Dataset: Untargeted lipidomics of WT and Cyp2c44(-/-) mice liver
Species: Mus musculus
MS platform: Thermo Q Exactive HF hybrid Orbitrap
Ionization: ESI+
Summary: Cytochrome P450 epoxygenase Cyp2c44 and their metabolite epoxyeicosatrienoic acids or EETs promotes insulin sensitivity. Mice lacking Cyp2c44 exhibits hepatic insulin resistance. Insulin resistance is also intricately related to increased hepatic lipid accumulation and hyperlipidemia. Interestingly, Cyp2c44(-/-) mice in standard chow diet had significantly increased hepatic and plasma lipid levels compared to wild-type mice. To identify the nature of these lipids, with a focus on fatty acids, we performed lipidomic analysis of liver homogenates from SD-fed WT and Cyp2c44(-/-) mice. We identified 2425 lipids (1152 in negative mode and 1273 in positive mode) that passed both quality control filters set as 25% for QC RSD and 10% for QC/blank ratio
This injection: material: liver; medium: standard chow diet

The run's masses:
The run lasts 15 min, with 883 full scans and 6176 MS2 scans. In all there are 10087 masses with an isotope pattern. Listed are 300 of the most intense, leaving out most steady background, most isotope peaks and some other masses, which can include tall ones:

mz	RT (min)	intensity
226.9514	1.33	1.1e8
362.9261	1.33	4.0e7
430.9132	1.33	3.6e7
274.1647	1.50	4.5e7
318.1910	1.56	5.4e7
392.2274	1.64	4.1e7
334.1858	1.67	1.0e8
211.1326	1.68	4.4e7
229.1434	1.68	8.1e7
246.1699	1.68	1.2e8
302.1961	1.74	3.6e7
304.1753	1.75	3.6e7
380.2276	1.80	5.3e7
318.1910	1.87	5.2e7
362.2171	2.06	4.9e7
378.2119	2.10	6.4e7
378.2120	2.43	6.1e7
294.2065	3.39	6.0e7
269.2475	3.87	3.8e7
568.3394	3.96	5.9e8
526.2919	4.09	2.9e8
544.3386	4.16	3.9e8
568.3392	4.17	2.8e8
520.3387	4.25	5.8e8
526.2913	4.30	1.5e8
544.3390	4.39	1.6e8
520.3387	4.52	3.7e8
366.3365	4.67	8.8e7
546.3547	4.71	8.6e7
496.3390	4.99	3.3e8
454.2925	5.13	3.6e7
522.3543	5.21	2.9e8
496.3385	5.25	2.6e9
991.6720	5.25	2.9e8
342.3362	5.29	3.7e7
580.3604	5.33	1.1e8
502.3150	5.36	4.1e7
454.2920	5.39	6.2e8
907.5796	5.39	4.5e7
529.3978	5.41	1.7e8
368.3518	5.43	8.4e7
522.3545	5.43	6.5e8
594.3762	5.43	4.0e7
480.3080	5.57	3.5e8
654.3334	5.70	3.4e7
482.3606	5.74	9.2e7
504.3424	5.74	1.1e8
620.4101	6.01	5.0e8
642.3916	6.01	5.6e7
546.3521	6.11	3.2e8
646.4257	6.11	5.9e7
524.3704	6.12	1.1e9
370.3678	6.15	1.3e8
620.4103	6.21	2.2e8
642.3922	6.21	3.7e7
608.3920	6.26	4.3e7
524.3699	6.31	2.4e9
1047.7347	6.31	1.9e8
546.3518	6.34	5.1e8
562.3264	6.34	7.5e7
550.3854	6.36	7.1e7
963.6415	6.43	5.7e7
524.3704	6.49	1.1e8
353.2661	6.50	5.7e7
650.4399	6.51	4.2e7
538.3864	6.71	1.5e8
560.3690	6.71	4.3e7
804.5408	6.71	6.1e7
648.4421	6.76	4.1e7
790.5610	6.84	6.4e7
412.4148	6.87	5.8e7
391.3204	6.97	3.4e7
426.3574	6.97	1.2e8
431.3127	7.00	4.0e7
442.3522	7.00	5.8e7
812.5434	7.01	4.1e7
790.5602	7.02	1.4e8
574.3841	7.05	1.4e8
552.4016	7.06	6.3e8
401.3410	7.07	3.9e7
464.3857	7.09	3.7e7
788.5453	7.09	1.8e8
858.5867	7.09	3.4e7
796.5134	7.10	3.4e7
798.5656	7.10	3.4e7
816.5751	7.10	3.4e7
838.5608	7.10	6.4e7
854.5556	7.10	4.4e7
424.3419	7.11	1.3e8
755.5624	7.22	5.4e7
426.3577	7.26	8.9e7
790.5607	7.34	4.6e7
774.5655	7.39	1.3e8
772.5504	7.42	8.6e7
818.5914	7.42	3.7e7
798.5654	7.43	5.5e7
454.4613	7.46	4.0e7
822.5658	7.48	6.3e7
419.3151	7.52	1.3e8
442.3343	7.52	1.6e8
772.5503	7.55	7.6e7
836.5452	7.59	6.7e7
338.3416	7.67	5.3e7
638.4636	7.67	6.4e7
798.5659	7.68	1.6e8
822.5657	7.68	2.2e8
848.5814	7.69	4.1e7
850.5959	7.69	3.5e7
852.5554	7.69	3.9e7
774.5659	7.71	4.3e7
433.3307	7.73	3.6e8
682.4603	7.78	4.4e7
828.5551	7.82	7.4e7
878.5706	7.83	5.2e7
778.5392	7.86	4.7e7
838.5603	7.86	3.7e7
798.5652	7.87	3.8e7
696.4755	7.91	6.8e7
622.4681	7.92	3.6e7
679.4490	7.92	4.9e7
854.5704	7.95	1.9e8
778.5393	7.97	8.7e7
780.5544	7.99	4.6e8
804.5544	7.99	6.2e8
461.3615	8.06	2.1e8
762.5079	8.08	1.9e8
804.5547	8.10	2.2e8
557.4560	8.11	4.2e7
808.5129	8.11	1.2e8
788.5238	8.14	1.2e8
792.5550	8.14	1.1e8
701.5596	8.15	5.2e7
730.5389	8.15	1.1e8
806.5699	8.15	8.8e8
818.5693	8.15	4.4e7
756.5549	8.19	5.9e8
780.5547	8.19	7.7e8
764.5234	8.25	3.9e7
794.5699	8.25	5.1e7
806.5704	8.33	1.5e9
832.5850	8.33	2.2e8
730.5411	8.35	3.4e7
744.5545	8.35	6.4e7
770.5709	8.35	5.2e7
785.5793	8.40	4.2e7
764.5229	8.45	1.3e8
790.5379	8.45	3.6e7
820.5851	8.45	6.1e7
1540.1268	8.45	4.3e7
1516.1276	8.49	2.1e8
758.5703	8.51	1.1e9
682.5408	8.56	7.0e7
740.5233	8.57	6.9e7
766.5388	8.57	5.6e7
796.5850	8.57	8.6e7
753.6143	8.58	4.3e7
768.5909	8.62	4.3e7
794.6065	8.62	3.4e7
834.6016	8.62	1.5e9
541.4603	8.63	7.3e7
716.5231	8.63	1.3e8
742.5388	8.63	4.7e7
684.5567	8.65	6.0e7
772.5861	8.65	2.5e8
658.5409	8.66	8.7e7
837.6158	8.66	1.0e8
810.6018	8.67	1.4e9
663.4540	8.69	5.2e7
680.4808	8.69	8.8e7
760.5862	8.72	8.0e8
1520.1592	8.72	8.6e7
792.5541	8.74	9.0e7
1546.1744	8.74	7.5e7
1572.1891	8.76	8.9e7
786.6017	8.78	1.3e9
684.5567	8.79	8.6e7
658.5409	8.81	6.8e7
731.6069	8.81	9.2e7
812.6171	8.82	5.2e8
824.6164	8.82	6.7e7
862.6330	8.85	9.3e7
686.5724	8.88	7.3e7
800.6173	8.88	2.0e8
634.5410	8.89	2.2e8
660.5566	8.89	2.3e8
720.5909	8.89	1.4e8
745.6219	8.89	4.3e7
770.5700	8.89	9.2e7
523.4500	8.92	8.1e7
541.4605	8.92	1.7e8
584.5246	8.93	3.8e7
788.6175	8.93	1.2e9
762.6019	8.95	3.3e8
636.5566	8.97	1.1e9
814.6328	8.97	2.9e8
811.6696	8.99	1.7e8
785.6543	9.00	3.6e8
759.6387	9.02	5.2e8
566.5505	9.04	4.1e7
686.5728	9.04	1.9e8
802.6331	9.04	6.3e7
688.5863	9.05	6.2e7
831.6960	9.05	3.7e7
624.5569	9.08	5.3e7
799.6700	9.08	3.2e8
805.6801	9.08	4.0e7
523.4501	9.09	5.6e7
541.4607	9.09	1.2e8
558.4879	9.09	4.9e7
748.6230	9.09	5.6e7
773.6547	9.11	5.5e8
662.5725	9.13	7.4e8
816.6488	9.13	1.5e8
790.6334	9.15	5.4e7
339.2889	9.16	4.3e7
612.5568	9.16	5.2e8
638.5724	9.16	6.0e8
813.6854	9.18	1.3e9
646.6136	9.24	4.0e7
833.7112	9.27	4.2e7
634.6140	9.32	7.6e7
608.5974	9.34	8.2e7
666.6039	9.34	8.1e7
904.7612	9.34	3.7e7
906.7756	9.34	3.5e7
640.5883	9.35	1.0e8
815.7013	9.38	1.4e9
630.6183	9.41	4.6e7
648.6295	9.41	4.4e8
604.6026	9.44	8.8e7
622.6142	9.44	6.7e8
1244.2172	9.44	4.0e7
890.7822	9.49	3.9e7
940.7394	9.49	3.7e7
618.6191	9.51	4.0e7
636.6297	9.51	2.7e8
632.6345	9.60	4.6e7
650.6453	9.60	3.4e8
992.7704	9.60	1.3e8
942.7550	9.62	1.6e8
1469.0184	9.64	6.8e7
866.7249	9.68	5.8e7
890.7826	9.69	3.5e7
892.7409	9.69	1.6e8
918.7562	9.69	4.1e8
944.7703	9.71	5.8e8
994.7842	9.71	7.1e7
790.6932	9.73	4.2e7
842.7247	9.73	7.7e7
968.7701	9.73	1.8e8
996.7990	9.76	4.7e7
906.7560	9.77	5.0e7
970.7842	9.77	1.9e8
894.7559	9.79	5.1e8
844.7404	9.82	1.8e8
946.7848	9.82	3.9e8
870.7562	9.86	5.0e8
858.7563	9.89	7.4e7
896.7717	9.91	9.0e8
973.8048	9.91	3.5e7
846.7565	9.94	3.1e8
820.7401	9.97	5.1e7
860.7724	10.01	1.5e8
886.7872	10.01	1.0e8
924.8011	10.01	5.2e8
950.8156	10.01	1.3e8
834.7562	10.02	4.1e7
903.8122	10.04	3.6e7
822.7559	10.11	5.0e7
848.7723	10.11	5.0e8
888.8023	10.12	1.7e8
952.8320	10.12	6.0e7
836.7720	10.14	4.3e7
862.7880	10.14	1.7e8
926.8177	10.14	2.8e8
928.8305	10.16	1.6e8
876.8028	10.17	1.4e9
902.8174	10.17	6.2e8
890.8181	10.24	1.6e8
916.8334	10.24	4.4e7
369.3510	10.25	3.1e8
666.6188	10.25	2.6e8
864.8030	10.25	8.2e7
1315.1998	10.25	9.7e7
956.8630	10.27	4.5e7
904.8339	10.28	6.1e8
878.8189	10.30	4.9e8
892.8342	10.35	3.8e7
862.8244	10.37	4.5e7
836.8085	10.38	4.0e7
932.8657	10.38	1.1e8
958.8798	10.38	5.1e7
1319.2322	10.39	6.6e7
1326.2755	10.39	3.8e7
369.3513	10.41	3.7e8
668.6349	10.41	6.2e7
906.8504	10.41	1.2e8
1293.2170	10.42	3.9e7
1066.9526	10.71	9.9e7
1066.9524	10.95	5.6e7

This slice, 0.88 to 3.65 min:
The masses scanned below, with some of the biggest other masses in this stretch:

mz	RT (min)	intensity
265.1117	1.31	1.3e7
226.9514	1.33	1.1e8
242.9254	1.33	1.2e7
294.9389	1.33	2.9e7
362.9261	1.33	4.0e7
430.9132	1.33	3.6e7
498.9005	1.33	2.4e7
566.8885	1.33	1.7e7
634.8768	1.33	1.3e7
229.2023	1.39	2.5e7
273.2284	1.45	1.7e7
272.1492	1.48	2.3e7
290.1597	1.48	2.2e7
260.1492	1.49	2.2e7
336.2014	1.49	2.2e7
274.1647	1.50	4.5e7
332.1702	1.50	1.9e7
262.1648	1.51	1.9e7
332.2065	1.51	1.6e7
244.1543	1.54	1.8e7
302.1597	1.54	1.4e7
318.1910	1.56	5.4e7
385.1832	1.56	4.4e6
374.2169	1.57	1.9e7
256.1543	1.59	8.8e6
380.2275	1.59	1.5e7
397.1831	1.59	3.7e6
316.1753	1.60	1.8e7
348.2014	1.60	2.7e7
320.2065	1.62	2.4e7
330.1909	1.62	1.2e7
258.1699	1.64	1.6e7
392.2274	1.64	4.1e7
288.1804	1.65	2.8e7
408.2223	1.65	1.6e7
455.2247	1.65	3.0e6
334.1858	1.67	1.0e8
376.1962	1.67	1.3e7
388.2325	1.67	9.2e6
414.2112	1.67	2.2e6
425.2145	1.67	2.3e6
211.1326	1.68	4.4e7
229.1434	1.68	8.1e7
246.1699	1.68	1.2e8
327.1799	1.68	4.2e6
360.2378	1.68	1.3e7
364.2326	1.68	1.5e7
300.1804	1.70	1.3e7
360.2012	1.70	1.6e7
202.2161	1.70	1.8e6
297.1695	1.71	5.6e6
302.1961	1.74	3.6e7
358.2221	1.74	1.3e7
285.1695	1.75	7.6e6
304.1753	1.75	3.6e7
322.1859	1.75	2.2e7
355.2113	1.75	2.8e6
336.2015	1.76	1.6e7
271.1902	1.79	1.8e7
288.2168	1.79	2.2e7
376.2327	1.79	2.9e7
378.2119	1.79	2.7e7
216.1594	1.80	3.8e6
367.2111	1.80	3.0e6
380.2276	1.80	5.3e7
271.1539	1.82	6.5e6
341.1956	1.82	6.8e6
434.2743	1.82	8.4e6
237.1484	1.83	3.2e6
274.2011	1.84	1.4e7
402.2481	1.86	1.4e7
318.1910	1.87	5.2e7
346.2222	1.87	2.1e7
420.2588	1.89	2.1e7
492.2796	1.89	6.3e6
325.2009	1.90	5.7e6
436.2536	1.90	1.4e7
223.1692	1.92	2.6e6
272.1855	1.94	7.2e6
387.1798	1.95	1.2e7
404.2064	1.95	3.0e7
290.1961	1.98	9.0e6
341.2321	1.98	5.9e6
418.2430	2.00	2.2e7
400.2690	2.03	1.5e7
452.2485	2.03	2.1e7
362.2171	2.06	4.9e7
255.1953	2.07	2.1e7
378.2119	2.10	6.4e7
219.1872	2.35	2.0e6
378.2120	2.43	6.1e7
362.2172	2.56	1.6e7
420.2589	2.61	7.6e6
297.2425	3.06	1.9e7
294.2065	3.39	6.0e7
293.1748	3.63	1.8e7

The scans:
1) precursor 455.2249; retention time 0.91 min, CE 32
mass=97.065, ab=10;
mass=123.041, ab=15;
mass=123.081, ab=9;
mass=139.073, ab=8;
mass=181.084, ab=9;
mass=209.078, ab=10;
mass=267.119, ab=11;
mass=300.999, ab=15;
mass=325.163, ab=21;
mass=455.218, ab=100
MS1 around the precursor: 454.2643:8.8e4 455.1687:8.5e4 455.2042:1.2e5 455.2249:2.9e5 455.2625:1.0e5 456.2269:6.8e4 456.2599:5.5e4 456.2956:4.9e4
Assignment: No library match. No confident formula. The spectrum may be mixed.

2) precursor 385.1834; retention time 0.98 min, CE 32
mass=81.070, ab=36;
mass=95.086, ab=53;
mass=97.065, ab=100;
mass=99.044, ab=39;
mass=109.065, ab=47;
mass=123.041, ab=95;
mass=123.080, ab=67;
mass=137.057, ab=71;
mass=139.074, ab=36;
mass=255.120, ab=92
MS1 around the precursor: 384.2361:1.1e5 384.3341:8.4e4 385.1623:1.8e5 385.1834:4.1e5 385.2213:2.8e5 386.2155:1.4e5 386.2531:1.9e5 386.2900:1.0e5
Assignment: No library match. Ranked ion formulas (unconfirmed): C17H30NaO8+, score 0.21. Low-mass fragments fit 95.086 C7H11+, 81.070 C6H9+. The spectrum may be mixed.

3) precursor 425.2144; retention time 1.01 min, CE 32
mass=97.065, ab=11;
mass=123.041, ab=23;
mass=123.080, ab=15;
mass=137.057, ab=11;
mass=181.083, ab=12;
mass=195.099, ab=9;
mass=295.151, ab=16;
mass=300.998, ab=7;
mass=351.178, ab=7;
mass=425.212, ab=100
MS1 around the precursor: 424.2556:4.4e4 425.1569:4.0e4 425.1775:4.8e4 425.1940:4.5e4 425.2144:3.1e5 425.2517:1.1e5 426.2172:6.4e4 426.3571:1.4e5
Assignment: Ion C20H34NaO8+, likely [M+Na]+ of C20H34O8; structure open. Confidence 0.74.
Annotated peaks: 425.212 C20H34NaO8+ (precursor); 295.151 C14H24NaO5+; 195.099 C9H16NaO3+; 181.083 C8H14NaO3+; 137.057 C6H10NaO2+; 123.041 C5H8NaO2+; 97.065 C6H9O+

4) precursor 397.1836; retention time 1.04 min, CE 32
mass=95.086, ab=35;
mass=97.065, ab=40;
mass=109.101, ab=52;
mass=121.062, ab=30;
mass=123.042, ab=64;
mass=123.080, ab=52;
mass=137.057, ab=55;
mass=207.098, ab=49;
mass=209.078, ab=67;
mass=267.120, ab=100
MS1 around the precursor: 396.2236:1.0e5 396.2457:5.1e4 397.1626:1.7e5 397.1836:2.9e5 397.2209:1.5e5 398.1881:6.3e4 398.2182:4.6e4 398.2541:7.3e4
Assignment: Best ion formula, uncertain: C18H30NaO8+. Confidence 0.67. The spectrum may be mixed.
Annotated peaks: 267.120 C12H20NaO5+; 209.078 C9H14NaO4+; 207.098 C10H16NaO3+; 137.057 C6H10NaO2+; 123.042 C5H8NaO2+; 121.062 C6H10NaO+; 109.101 C8H13+; 97.065 C6H9O+; 95.086 C7H11+

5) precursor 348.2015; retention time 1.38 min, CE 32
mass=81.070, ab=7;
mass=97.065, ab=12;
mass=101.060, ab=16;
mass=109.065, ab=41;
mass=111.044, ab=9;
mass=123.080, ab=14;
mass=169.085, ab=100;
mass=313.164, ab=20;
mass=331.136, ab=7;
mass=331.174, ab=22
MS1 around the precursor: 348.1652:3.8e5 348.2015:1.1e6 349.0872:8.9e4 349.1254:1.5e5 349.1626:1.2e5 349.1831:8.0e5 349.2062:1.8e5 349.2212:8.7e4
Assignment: Ion C16H30NO7+, likely [M+NH4]+ of C16H26O7; structure open. Confidence 0.93.
Annotated peaks: 331.174 C16H27O7+; 313.164 C16H25O6+; 169.085 C9H13O3+; 111.044 C6H7O2+; 109.065 C7H9O+; 101.060 C5H9O2+; 97.065 C6H9O+; 81.070 C6H9+

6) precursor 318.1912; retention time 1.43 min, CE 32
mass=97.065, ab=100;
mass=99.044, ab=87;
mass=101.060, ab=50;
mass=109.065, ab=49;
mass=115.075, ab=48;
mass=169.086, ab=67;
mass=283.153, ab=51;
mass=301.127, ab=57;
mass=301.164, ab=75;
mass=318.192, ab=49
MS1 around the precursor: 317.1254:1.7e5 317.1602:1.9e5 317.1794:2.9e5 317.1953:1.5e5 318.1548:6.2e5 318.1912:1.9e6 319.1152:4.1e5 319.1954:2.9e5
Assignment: Ion C15H28NO6+, likely [M+NH4]+ of C15H24O6; structure open. Confidence 0.94.
Annotated peaks: 318.192 C15H28NO6+ (precursor); 301.164 C15H25O6+; 283.153 C15H23O5+; 169.086 C9H13O3+; 115.075 C6H11O2+; 109.065 C7H9O+; 101.060 C5H9O2+; 99.044 C5H7O2+; 97.065 C6H9O+

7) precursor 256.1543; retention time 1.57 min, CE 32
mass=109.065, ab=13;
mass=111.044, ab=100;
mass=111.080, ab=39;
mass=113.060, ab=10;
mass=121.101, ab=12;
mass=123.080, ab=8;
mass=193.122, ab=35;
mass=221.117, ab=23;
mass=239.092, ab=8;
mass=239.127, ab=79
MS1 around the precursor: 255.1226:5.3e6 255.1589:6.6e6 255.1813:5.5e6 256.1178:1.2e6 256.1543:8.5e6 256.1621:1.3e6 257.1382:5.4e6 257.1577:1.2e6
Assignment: Ion formula C13H22NO4+; adduct and structure open. Confidence 1.00.
Annotated peaks: 239.127 C13H19O4+; 221.117 C13H17O3+; 193.122 C12H17O2+; 113.060 C6H9O2+; 111.080 C7H11O+; 111.044 C6H7O2+; 109.065 C7H9O+

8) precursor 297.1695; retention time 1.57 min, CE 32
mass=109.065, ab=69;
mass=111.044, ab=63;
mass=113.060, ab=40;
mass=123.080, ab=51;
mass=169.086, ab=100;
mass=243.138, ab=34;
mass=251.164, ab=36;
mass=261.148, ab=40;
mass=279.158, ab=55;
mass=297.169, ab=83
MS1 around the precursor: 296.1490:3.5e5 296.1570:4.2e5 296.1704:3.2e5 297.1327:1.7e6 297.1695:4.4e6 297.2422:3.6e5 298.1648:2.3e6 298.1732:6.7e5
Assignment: Ion formula C16H25O5+; adduct and structure open. Confidence 0.96.
Annotated peaks: 297.169 C16H25O5+ (precursor); 279.158 C16H23O4+; 261.148 C16H21O3+; 251.164 C15H23O3+; 243.138 C16H19O2+; 169.086 C9H13O3+; 113.060 C6H9O2+; 111.044 C6H7O2+; 109.065 C7H9O+

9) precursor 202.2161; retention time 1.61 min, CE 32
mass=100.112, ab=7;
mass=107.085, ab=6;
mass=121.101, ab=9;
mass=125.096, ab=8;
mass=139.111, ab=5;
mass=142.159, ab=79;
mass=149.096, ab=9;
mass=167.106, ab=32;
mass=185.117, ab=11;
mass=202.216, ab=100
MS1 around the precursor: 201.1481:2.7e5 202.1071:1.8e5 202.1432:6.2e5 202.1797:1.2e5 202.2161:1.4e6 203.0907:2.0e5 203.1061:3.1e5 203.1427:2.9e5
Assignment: Ion C12H28NO+, likely [M+H]+ of C12H27NO; structure open. Confidence 0.77.
Annotated peaks: 202.216 C12H28NO+ (precursor); 142.159 C9H20N+; 100.112 C6H14N+

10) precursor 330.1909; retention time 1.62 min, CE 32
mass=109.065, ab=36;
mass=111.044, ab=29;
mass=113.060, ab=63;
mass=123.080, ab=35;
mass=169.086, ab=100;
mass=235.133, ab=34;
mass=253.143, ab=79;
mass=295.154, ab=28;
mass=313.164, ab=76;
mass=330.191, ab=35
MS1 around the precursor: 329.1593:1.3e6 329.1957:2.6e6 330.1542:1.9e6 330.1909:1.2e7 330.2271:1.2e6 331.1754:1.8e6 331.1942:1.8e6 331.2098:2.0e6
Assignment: Ion C16H28NO6+, likely [M+NH4]+ of C16H24O6; structure open. Confidence 0.97.
Annotated peaks: 330.191 C16H28NO6+ (precursor); 313.164 C16H25O6+; 295.154 C16H23O5+; 253.143 C14H21O4+; 235.133 C14H19O3+; 169.086 C9H13O3+; 113.060 C6H9O2+; 111.044 C6H7O2+; 109.065 C7H9O+

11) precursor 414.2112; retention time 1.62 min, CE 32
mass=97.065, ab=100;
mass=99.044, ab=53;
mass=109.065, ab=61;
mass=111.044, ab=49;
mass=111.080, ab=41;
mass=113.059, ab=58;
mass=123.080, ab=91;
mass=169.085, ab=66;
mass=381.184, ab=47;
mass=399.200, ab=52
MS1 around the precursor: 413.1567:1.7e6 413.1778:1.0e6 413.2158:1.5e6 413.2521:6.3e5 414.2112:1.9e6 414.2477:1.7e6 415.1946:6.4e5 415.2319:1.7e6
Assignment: Ion formula C18H33NNaO8+; adduct and structure open. This ion alone may not settle the call. Confidence 0.93.
Annotated peaks: 169.085 C9H13O3+; 113.059 C6H9O2+; 111.080 C7H11O+; 111.044 C6H7O2+; 109.065 C7H9O+; 99.044 C5H7O2+; 97.065 C6H9O+

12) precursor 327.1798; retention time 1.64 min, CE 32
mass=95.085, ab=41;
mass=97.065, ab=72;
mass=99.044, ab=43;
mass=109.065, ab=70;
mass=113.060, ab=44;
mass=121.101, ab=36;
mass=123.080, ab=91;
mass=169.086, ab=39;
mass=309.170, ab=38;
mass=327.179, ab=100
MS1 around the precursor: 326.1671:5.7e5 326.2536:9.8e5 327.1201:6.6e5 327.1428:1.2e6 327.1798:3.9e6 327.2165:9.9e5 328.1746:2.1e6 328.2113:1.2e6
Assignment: Best ion formula, uncertain: C17H27O6+. This ion alone may not settle the call. Confidence 0.89.
Annotated peaks: 327.179 C17H27O6+ (precursor); 309.170 C17H25O5+; 169.086 C9H13O3+; 113.060 C6H9O2+; 109.065 C7H9O+; 99.044 C5H7O2+; 97.065 C6H9O+; 95.085 C7H11+

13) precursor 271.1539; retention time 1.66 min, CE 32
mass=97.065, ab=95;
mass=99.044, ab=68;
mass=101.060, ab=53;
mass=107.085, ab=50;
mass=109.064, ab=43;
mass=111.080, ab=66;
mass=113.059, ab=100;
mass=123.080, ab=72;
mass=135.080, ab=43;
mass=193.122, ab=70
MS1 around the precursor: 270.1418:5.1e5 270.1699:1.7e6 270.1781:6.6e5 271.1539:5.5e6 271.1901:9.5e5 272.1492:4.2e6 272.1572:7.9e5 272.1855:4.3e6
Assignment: Ion C14H23O5+, likely [M+H]+ of C14H22O5; structure open. Confidence 0.78.
Annotated peaks: 193.122 C12H17O2+; 135.080 C9H11O+; 113.059 C6H9O2+; 111.080 C7H11O+; 109.064 C7H9O+; 107.085 C8H11+; 101.060 C5H9O2+; 99.044 C5H7O2+; 97.065 C6H9O+

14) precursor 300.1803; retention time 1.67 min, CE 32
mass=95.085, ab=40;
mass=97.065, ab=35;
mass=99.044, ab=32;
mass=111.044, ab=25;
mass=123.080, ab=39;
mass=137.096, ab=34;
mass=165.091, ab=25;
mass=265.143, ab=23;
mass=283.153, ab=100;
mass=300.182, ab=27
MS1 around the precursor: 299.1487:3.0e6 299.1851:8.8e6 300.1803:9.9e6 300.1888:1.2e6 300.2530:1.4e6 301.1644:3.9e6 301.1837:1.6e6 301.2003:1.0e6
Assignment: Ion C15H26NO5+, likely [M+NH4]+ of C15H22O5; structure open. Confidence 0.89.
Annotated peaks: 300.182 C15H26NO5+ (precursor); 283.153 C15H23O5+; 265.143 C15H21O4+; 165.091 C10H13O2+; 137.096 C9H13O+; 111.044 C6H7O2+; 99.044 C5H7O2+; 97.065 C6H9O+; 95.085 C7H11+

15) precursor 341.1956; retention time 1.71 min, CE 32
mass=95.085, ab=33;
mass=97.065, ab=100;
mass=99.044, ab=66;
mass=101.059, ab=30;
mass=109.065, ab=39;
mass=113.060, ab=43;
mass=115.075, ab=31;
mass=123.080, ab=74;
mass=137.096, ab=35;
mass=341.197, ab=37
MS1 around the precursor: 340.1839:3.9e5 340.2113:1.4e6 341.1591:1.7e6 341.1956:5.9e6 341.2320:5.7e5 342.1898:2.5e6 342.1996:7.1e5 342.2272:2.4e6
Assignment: Best ion formula, uncertain: C18H29O6+. Confidence 0.80.
Annotated peaks: 341.197 C18H29O6+ (precursor); 137.096 C9H13O+; 115.075 C6H11O2+; 113.060 C6H9O2+; 109.065 C7H9O+; 101.059 C5H9O2+; 99.044 C5H7O2+; 97.065 C6H9O+; 95.085 C7H11+

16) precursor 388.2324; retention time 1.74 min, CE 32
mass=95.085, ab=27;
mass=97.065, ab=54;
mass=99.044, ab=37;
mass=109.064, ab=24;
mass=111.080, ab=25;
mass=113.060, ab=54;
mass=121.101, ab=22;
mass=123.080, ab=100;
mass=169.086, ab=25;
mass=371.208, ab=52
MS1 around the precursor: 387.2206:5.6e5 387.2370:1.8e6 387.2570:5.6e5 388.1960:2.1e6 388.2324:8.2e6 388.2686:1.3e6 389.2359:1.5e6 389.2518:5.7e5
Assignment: Best ion formula, uncertain: C19H34NO7+. Confidence 0.80.
Annotated peaks: 371.208 C19H31O7+; 169.086 C9H13O3+; 113.060 C6H9O2+; 111.080 C7H11O+; 109.064 C7H9O+; 99.044 C5H7O2+; 97.065 C6H9O+; 95.085 C7H11+

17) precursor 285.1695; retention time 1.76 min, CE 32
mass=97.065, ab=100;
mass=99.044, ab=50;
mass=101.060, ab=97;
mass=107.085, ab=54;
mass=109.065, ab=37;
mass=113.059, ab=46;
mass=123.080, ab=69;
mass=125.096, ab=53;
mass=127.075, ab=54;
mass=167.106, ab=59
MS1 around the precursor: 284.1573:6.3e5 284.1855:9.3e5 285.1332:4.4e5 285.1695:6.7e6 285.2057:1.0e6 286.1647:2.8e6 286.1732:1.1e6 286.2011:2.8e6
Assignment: Ion C15H25O5+, likely [M+H]+ of C15H24O5; structure open. Confidence 0.75.
Annotated peaks: 167.106 C10H15O2+; 127.075 C7H11O2+; 125.096 C8H13O+; 113.059 C6H9O2+; 109.065 C7H9O+; 107.085 C8H11+; 101.060 C5H9O2+; 99.044 C5H7O2+; 97.065 C6H9O+

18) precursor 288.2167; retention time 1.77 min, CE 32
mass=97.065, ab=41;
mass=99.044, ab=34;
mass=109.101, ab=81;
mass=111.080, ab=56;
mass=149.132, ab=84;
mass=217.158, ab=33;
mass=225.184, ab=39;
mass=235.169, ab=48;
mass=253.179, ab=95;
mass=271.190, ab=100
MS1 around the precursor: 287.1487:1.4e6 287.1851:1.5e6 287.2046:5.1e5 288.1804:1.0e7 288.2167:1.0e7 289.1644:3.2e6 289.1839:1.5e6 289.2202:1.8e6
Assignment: Ion C15H30NO4+, likely [M+NH4]+ of C15H26O4; structure open. Confidence 0.97.
Annotated peaks: 271.190 C15H27O4+; 253.179 C15H25O3+; 235.169 C15H23O2+; 225.184 C14H25O2+; 217.158 C15H21O+; 149.132 C11H17+; 111.080 C7H11O+; 109.101 C8H13+; 99.044 C5H7O2+; 97.065 C6H9O+

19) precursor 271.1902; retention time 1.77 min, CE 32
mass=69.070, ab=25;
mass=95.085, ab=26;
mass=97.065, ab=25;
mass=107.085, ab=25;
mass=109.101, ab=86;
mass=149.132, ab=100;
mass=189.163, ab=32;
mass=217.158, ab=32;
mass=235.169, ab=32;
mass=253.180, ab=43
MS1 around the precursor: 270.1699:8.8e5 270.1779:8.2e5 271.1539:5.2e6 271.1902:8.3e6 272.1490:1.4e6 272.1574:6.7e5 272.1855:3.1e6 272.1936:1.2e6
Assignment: Comes out with scan 18, and together they fit one molecule, C15H26O4, as [M+NH4]+ there and [M+H]+ here. That would make the ion C15H27O4+.
Annotated peaks: 253.180 C15H25O3+; 235.169 C15H23O2+; 217.158 C15H21O+; 189.163 C14H21+; 149.132 C11H17+; 109.101 C8H13+; 107.085 C8H11+; 97.065 C6H9O+; 95.085 C7H11+; 69.070 C5H9+

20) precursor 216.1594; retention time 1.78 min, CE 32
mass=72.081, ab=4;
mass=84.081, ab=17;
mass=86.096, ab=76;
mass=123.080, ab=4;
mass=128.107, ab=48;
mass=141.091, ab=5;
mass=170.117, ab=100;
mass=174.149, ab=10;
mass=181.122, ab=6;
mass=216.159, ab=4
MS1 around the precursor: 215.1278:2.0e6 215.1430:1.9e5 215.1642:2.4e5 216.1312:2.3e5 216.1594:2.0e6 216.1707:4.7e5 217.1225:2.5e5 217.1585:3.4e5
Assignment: [M+H]+ of C11H21NO3: Ethyl 3-(N-butylacetamido)propionate, CCCCN(CCC(=O)OCC)C(C)=O. Confidence 0.94. Likely class: Carboxylic acids and derivatives.
Candidates for C11H21NO3 [M+H]+, with the chance of each: Ethyl 3-(N-butylacetamido)propionate, CCCCN(CCC(=O)OCC)C(C)=O (94%); other (6%)
Annotated peaks: 216.159 C11H22NO3+ (precursor); 181.122 C11H17O2+; 174.149 C9H20NO2+; 170.117 C9H16NO2+; 141.091 C8H13O2+; 128.107 C7H14NO+; 86.096 C5H12N+; 84.081 C5H10N+; 72.081 C4H10N+

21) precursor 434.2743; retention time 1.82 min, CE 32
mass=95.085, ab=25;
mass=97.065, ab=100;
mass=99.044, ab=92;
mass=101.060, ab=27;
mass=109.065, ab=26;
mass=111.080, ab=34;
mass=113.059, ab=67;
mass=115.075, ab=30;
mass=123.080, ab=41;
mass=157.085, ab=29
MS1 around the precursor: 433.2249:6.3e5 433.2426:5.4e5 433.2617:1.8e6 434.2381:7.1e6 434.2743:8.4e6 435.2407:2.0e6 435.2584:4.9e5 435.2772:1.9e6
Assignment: Ion C21H40NO8+, likely [M+NH4]+ of C21H36O8; structure open. Confidence 0.89.
Annotated peaks: 157.085 C8H13O3+; 115.075 C6H11O2+; 113.059 C6H9O2+; 111.080 C7H11O+; 109.065 C7H9O+; 101.060 C5H9O2+; 99.044 C5H7O2+; 97.065 C6H9O+; 95.085 C7H11+

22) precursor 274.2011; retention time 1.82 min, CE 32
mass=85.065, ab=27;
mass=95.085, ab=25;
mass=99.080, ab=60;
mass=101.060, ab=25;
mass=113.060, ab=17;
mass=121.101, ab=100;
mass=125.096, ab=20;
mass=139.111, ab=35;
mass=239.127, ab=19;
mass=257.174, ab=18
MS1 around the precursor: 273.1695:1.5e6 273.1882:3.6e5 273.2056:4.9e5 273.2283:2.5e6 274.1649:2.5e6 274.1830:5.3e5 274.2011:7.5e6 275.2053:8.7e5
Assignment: Ion formula C14H28NO4+; adduct and structure open. Confidence 0.98.
Annotated peaks: 257.174 C14H25O4+; 139.111 C9H15O+; 125.096 C8H13O+; 113.060 C6H9O2+; 101.060 C5H9O2+; 99.080 C6H11O+; 95.085 C7H11+; 85.065 C5H9O+

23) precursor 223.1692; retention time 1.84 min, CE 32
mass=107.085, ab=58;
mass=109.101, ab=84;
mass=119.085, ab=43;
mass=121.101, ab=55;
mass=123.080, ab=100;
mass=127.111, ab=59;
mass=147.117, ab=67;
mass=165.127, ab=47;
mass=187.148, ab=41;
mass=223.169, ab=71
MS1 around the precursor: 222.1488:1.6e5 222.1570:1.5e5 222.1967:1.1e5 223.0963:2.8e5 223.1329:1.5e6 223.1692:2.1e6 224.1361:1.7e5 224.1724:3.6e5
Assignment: Ion formula C14H23O2+; adduct and structure open. Confidence 1.00.
Annotated peaks: 223.169 C14H23O2+ (precursor); 187.148 C14H19+; 165.127 C11H17O+; 147.117 C11H15+; 127.111 C8H15O+; 119.085 C9H11+; 109.101 C8H13+; 107.085 C8H11+

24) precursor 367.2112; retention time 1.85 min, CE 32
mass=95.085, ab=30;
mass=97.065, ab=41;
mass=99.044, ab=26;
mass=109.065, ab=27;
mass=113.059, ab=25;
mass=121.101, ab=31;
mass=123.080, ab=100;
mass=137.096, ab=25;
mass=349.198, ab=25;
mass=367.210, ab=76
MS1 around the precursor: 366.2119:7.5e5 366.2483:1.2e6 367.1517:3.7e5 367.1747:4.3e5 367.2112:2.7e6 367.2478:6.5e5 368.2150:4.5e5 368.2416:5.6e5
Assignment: Best ion formula, uncertain: C20H31O6+. Confidence 0.82.
Annotated peaks: 367.210 C20H31O6+ (precursor); 349.198 C20H29O5+; 137.096 C9H13O+; 113.059 C6H9O2+; 109.065 C7H9O+; 99.044 C5H7O2+; 97.065 C6H9O+; 95.085 C7H11+

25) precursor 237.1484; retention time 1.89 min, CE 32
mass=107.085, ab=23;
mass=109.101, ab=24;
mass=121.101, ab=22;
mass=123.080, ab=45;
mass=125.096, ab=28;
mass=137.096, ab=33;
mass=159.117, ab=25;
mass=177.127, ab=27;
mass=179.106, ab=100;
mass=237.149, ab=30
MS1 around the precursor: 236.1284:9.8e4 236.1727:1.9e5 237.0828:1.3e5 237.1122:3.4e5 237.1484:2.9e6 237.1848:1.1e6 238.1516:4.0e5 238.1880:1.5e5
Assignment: Ion C14H21O3+, likely [M+H]+ of C14H20O3; structure open. Confidence 0.76.
Candidates for C14H20O3 [M+H]+, with the chance of each: CC(=O)C=C(C)C12OOC(C=C1C)CC2(C)C (34%); CC(=O)C=C(C)C12OC1(C)C1OC1CC2(C)C (6%); CC(=O)CCCC(C)=CC1CC(C)=CC(=O)O1 (4%); other (56%)
Annotated peaks: 237.149 C14H21O3+ (precursor); 179.106 C11H15O2+; 177.127 C12H17O+; 159.117 C12H15+; 137.096 C9H13O+; 125.096 C8H13O+; 109.101 C8H13+; 107.085 C8H11+

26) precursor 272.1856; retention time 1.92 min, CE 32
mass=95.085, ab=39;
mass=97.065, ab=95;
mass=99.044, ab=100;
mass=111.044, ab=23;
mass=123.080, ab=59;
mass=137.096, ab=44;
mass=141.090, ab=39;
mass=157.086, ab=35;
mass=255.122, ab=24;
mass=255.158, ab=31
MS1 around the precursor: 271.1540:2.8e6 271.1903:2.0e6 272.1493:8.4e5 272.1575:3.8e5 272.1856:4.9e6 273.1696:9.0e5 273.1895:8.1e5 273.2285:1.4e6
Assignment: Ion formula C14H26NO4+; adduct and structure open. Confidence 1.00.
Annotated peaks: 255.158 C14H23O4+; 157.086 C8H13O3+; 141.090 C8H13O2+; 137.096 C9H13O+; 111.044 C6H7O2+; 99.044 C5H7O2+; 97.065 C6H9O+; 95.085 C7H11+

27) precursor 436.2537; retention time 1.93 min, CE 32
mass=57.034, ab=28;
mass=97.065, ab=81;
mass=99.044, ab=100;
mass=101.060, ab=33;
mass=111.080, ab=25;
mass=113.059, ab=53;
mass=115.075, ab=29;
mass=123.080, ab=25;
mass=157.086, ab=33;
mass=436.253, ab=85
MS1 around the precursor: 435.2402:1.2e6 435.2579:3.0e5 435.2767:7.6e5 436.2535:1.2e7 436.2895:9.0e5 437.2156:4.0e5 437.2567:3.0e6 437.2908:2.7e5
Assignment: Ion C20H38NO9+, likely [M+NH4]+ of C20H34O9; structure open. Confidence 0.94.
Annotated peaks: 436.253 C20H38NO9+ (precursor); 157.086 C8H13O3+; 115.075 C6H11O2+; 113.059 C6H9O2+; 111.080 C7H11O+; 101.060 C5H9O2+; 99.044 C5H7O2+; 97.065 C6H9O+; 57.034 C3H5O+

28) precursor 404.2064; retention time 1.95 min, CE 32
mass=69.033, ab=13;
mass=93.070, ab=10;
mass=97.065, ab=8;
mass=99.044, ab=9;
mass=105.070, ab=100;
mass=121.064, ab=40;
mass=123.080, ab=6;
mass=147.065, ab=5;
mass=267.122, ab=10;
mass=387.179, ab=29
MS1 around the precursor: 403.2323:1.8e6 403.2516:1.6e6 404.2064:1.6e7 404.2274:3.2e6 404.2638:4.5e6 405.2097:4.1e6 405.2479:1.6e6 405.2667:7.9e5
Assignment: Ion C22H30NO6+, likely [M+NH4]+ of C22H26O6; structure open. Confidence 0.95.
Candidates for C22H26O6 [M+NH4]+, with the chance of each: Cc1ccc(C2OC3COC(c4ccc(C)cc4)OC3C(C(O)CO)O2)cc1 (47%); Cc1cccc(C2OC3COC(c4cccc(C)c4)OC3C(C(O)CO)O2)c1 (6%); Cc1ccccc1C1OC2COC(c3ccccc3C)OC2C(C(O)CO)O1 (5%); Cc1ccc(C2OCC(C3OC(c4ccc(C)cc4)OC3C(O)CO)O2)cc1 (4%); other (38%)
Annotated peaks: 387.179 C22H27O6+; 267.122 C14H19O5+; 147.065 C6H11O4+; 121.064 C8H9O+; 105.070 C8H9+; 99.044 C5H7O2+; 97.065 C6H9O+; 93.070 C7H9+; 69.033 C4H5O+

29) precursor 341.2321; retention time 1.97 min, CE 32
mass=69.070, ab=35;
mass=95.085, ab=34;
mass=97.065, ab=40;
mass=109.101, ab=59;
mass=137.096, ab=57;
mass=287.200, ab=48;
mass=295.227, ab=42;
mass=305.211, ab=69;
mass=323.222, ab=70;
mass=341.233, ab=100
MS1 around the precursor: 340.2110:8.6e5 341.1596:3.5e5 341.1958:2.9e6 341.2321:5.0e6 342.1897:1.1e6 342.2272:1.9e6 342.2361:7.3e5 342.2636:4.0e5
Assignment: Ion formula C19H33O5+; adduct and structure open. Confidence 0.92.
Annotated peaks: 341.233 C19H33O5+ (precursor); 323.222 C19H31O4+; 305.211 C19H29O3+; 295.227 C18H31O3+; 287.200 C19H27O2+; 137.096 C9H13O+; 109.101 C8H13+; 97.065 C6H9O+; 95.085 C7H11+; 69.070 C5H9+

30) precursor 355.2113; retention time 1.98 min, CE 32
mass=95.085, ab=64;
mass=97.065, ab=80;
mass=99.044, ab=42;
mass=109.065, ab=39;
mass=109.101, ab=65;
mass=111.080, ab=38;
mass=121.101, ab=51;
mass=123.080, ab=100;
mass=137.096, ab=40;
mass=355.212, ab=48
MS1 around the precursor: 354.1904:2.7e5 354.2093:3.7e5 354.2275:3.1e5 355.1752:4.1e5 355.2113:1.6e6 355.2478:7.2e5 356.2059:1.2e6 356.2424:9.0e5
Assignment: Ion formula C19H31O6+; adduct and structure open. Confidence 0.98.
Annotated peaks: 355.212 C19H31O6+ (precursor); 137.096 C9H13O+; 111.080 C7H11O+; 109.101 C8H13+; 109.065 C7H9O+; 99.044 C5H7O2+; 97.065 C6H9O+; 95.085 C7H11+

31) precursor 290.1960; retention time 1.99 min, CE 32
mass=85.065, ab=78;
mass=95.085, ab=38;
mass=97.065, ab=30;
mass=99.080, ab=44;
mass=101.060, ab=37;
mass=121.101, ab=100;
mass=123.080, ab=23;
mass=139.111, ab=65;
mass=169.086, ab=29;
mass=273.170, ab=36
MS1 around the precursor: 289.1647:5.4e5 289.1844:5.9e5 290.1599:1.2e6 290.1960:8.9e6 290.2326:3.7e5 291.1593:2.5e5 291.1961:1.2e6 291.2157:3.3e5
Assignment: Ion C14H28NO5+, likely [M+NH4]+ of C14H24O5; structure open. Confidence 0.95.
Annotated peaks: 273.170 C14H25O5+; 139.111 C9H15O+; 101.060 C5H9O2+; 99.080 C6H11O+; 97.065 C6H9O+; 95.085 C7H11+; 85.065 C5H9O+

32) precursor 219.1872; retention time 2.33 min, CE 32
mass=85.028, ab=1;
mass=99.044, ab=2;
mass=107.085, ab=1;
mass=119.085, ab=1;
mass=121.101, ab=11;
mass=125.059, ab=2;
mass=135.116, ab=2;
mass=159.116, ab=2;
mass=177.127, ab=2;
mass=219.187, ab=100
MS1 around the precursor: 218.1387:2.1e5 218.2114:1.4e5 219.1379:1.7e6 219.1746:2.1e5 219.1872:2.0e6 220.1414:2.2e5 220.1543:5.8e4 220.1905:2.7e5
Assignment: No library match. No confident formula. Low-mass fragments fit 119.085 C9H11+, 107.085 C8H11+. The spectrum may be mixed.

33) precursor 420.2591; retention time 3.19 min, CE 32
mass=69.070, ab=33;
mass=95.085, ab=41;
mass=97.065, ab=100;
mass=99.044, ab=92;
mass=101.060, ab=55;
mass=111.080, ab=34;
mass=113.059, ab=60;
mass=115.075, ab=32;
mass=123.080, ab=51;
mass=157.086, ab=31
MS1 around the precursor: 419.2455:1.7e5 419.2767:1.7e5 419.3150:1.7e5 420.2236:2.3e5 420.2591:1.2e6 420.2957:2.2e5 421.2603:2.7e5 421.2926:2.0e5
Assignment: Ion C20H38NO8+, likely [M+NH4]+ of C20H34O8; structure open. Confidence 0.93.
Annotated peaks: 157.086 C8H13O3+; 115.075 C6H11O2+; 113.059 C6H9O2+; 111.080 C7H11O+; 101.060 C5H9O2+; 99.044 C5H7O2+; 97.065 C6H9O+; 95.085 C7H11+; 69.070 C5H9+

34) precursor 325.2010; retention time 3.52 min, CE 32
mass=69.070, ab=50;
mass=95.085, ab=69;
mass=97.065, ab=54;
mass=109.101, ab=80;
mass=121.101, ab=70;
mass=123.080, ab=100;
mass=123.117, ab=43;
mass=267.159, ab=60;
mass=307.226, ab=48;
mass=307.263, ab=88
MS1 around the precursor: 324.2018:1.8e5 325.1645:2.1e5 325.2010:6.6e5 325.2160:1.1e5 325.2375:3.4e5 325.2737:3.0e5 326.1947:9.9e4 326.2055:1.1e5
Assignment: Best ion formula, uncertain: C18H29O5+. Confidence 0.76. The spectrum may be mixed.
Annotated peaks: 267.159 C15H23O4+; 109.101 C8H13+; 97.065 C6H9O+; 95.085 C7H11+; 69.070 C5H9+

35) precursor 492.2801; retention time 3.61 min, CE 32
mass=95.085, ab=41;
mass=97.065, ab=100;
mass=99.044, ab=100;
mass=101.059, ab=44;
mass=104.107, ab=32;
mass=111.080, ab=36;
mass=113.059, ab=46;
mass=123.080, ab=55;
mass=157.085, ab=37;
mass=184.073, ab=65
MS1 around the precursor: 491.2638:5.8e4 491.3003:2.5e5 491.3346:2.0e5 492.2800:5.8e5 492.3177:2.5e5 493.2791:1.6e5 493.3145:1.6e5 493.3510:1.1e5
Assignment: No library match. Ranked ion formulas (unconfirmed): C27H42NO5S+, score 0.10. Low-mass fragments fit 104.107 C5H14NO+, 95.085 C7H11+.

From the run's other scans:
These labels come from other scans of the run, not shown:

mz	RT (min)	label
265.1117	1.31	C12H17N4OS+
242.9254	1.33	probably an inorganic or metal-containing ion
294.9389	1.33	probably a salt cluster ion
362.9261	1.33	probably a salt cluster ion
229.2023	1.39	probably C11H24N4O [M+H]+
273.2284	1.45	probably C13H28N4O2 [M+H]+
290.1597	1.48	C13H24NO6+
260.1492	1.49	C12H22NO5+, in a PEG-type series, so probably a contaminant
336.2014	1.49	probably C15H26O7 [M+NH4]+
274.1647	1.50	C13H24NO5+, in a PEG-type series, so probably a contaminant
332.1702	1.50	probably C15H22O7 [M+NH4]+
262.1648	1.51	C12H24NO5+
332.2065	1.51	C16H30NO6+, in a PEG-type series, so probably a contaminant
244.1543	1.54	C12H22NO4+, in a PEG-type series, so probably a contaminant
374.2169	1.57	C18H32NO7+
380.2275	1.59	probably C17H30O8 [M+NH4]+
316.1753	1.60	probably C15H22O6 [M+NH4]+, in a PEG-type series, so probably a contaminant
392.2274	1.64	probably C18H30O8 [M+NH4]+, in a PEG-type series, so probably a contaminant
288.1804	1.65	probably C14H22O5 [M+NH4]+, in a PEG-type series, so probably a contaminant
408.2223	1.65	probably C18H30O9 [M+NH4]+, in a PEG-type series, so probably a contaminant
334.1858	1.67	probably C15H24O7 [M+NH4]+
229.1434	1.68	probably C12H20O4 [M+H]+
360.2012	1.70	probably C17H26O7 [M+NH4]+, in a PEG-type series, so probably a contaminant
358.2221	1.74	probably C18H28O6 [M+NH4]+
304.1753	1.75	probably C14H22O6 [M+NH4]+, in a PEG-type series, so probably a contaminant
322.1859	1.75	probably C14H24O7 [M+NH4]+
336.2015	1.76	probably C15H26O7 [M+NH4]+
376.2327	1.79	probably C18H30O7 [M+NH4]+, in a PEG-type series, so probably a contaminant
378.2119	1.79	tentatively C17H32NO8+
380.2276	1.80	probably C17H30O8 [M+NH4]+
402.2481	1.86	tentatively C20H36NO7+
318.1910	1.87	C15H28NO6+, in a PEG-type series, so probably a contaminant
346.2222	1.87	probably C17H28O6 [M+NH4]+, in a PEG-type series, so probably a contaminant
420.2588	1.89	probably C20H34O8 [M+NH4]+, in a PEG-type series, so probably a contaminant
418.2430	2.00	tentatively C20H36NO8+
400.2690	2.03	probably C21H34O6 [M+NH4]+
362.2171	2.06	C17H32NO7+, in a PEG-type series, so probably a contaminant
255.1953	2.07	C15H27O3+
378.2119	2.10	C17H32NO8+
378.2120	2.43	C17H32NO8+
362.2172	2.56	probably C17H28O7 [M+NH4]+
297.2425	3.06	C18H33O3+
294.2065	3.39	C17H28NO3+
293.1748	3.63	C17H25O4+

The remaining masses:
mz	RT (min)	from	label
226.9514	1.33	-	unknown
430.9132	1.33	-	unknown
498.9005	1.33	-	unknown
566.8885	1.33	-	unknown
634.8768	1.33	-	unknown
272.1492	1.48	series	likely a PEG-type polymer or detergent, in a series with steps of C2H4O
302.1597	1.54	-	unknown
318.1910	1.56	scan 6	probably C15H24O6 [M+NH4]+, in a PEG-type series, so probably a contaminant
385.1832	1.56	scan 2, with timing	probably [M+Na]+ of the molecule that gives 380.2275 (C17H30O8)
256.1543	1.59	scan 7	C13H22NO4+, in a PEG-type series, so probably a contaminant
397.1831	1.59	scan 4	tentatively C18H30NaO8+ (the spectrum may be mixed)
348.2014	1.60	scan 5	probably C16H26O7 [M+NH4]+, in a PEG-type series, so probably a contaminant
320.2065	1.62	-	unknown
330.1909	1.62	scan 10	probably C16H24O6 [M+NH4]+
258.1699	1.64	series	likely a PEG-type polymer or detergent, in a series with steps of C2H4O
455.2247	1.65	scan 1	unknown
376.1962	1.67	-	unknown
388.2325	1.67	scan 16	tentatively C19H34NO7+, in a PEG-type series, so probably a contaminant
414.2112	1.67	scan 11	probably C18H33NNaO8+
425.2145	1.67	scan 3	probably C20H34O8 [M+Na]+
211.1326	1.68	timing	probably [M+H-H2O]+ of the molecule that gives 229.1434 (C12H20O4)
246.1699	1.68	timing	probably [M+NH4]+ of the molecule that gives 229.1434 (C12H20O4)
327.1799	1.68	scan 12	tentatively C17H27O6+
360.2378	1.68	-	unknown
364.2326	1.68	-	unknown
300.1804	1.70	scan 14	probably C15H22O5 [M+NH4]+, in a PEG-type series, so probably a contaminant
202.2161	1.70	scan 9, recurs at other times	probably C12H27NO [M+H]+ (perhaps background, or a peak's tail)
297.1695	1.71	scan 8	C16H25O5+
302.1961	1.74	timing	probably [M+NH4]+ of the molecule that gives 285.1695 (C15H24O5)
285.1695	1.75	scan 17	probably C15H24O5 [M+H]+
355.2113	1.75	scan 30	C19H31O6+
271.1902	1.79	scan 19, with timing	probably [M+H]+ of the molecule that gives 288.2168 (C15H26O4)
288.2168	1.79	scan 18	probably C15H26O4 [M+NH4]+
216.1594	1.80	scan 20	Ethyl 3-(N-butylacetamido)propionate, C11H21NO3 [M+H]+
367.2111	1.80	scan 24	tentatively C20H31O6+
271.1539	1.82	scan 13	probably C14H22O5 [M+H]+
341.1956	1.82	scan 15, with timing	probably [M+H-H2O]+ of the molecule that gives 376.2327 (C18H30O7), in a PEG-type series, so probably a contaminant
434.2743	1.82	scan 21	probably C21H36O8 [M+NH4]+, in a PEG-type series, so probably a contaminant
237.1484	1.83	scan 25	probably C14H20O3 [M+H]+
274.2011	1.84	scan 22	C14H28NO4+
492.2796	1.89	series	likely a PEG-type polymer or detergent, in a series with steps of C2H4O
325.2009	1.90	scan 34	tentatively C18H29O5+ (the spectrum may be mixed)
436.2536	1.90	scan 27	probably C20H34O9 [M+NH4]+, in a PEG-type series, so probably a contaminant
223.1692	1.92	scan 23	C14H23O2+
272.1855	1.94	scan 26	C14H26NO4+
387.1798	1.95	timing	probably [M+H]+ of the molecule that gives 404.2064 (C22H26O6)
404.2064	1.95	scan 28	probably C22H26O6 [M+NH4]+
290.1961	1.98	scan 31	probably C14H24O5 [M+NH4]+
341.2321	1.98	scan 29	C19H33O5+
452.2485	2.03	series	likely a PEG-type polymer or detergent, in a series with steps of C2H4O
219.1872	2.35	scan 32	unknown
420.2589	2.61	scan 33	probably C20H34O8 [M+NH4]+

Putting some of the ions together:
- At 1.59 min, 2 masses probably come from one molecule, C17H30O8: 380.2275 [M+NH4]+ and 385.1832 [M+Na]+.
- At 1.68 min, 3 masses probably come from one molecule, C12H20O4: 229.1434 [M+H]+, 246.1699 [M+NH4]+ and 211.1326 [M+H-H2O]+.
- At 1.75 min, 2 masses probably come from one molecule, C15H24O5: 285.1695 [M+H]+ and 302.1961 [M+NH4]+.
- At 1.79 min, 2 masses probably come from one molecule, C15H26O4: 288.2168 [M+NH4]+ and 271.1902 [M+H]+.
- At 1.79 min, 2 masses probably come from one molecule, C18H30O7, in a PEG-type series, so probably a contaminant: 376.2327 [M+NH4]+ and 341.1956 [M+H-H2O]+.
- At 1.95 min, 2 masses probably come from one molecule, C22H26O6: 404.2064 [M+NH4]+ and 387.1798 [M+H]+.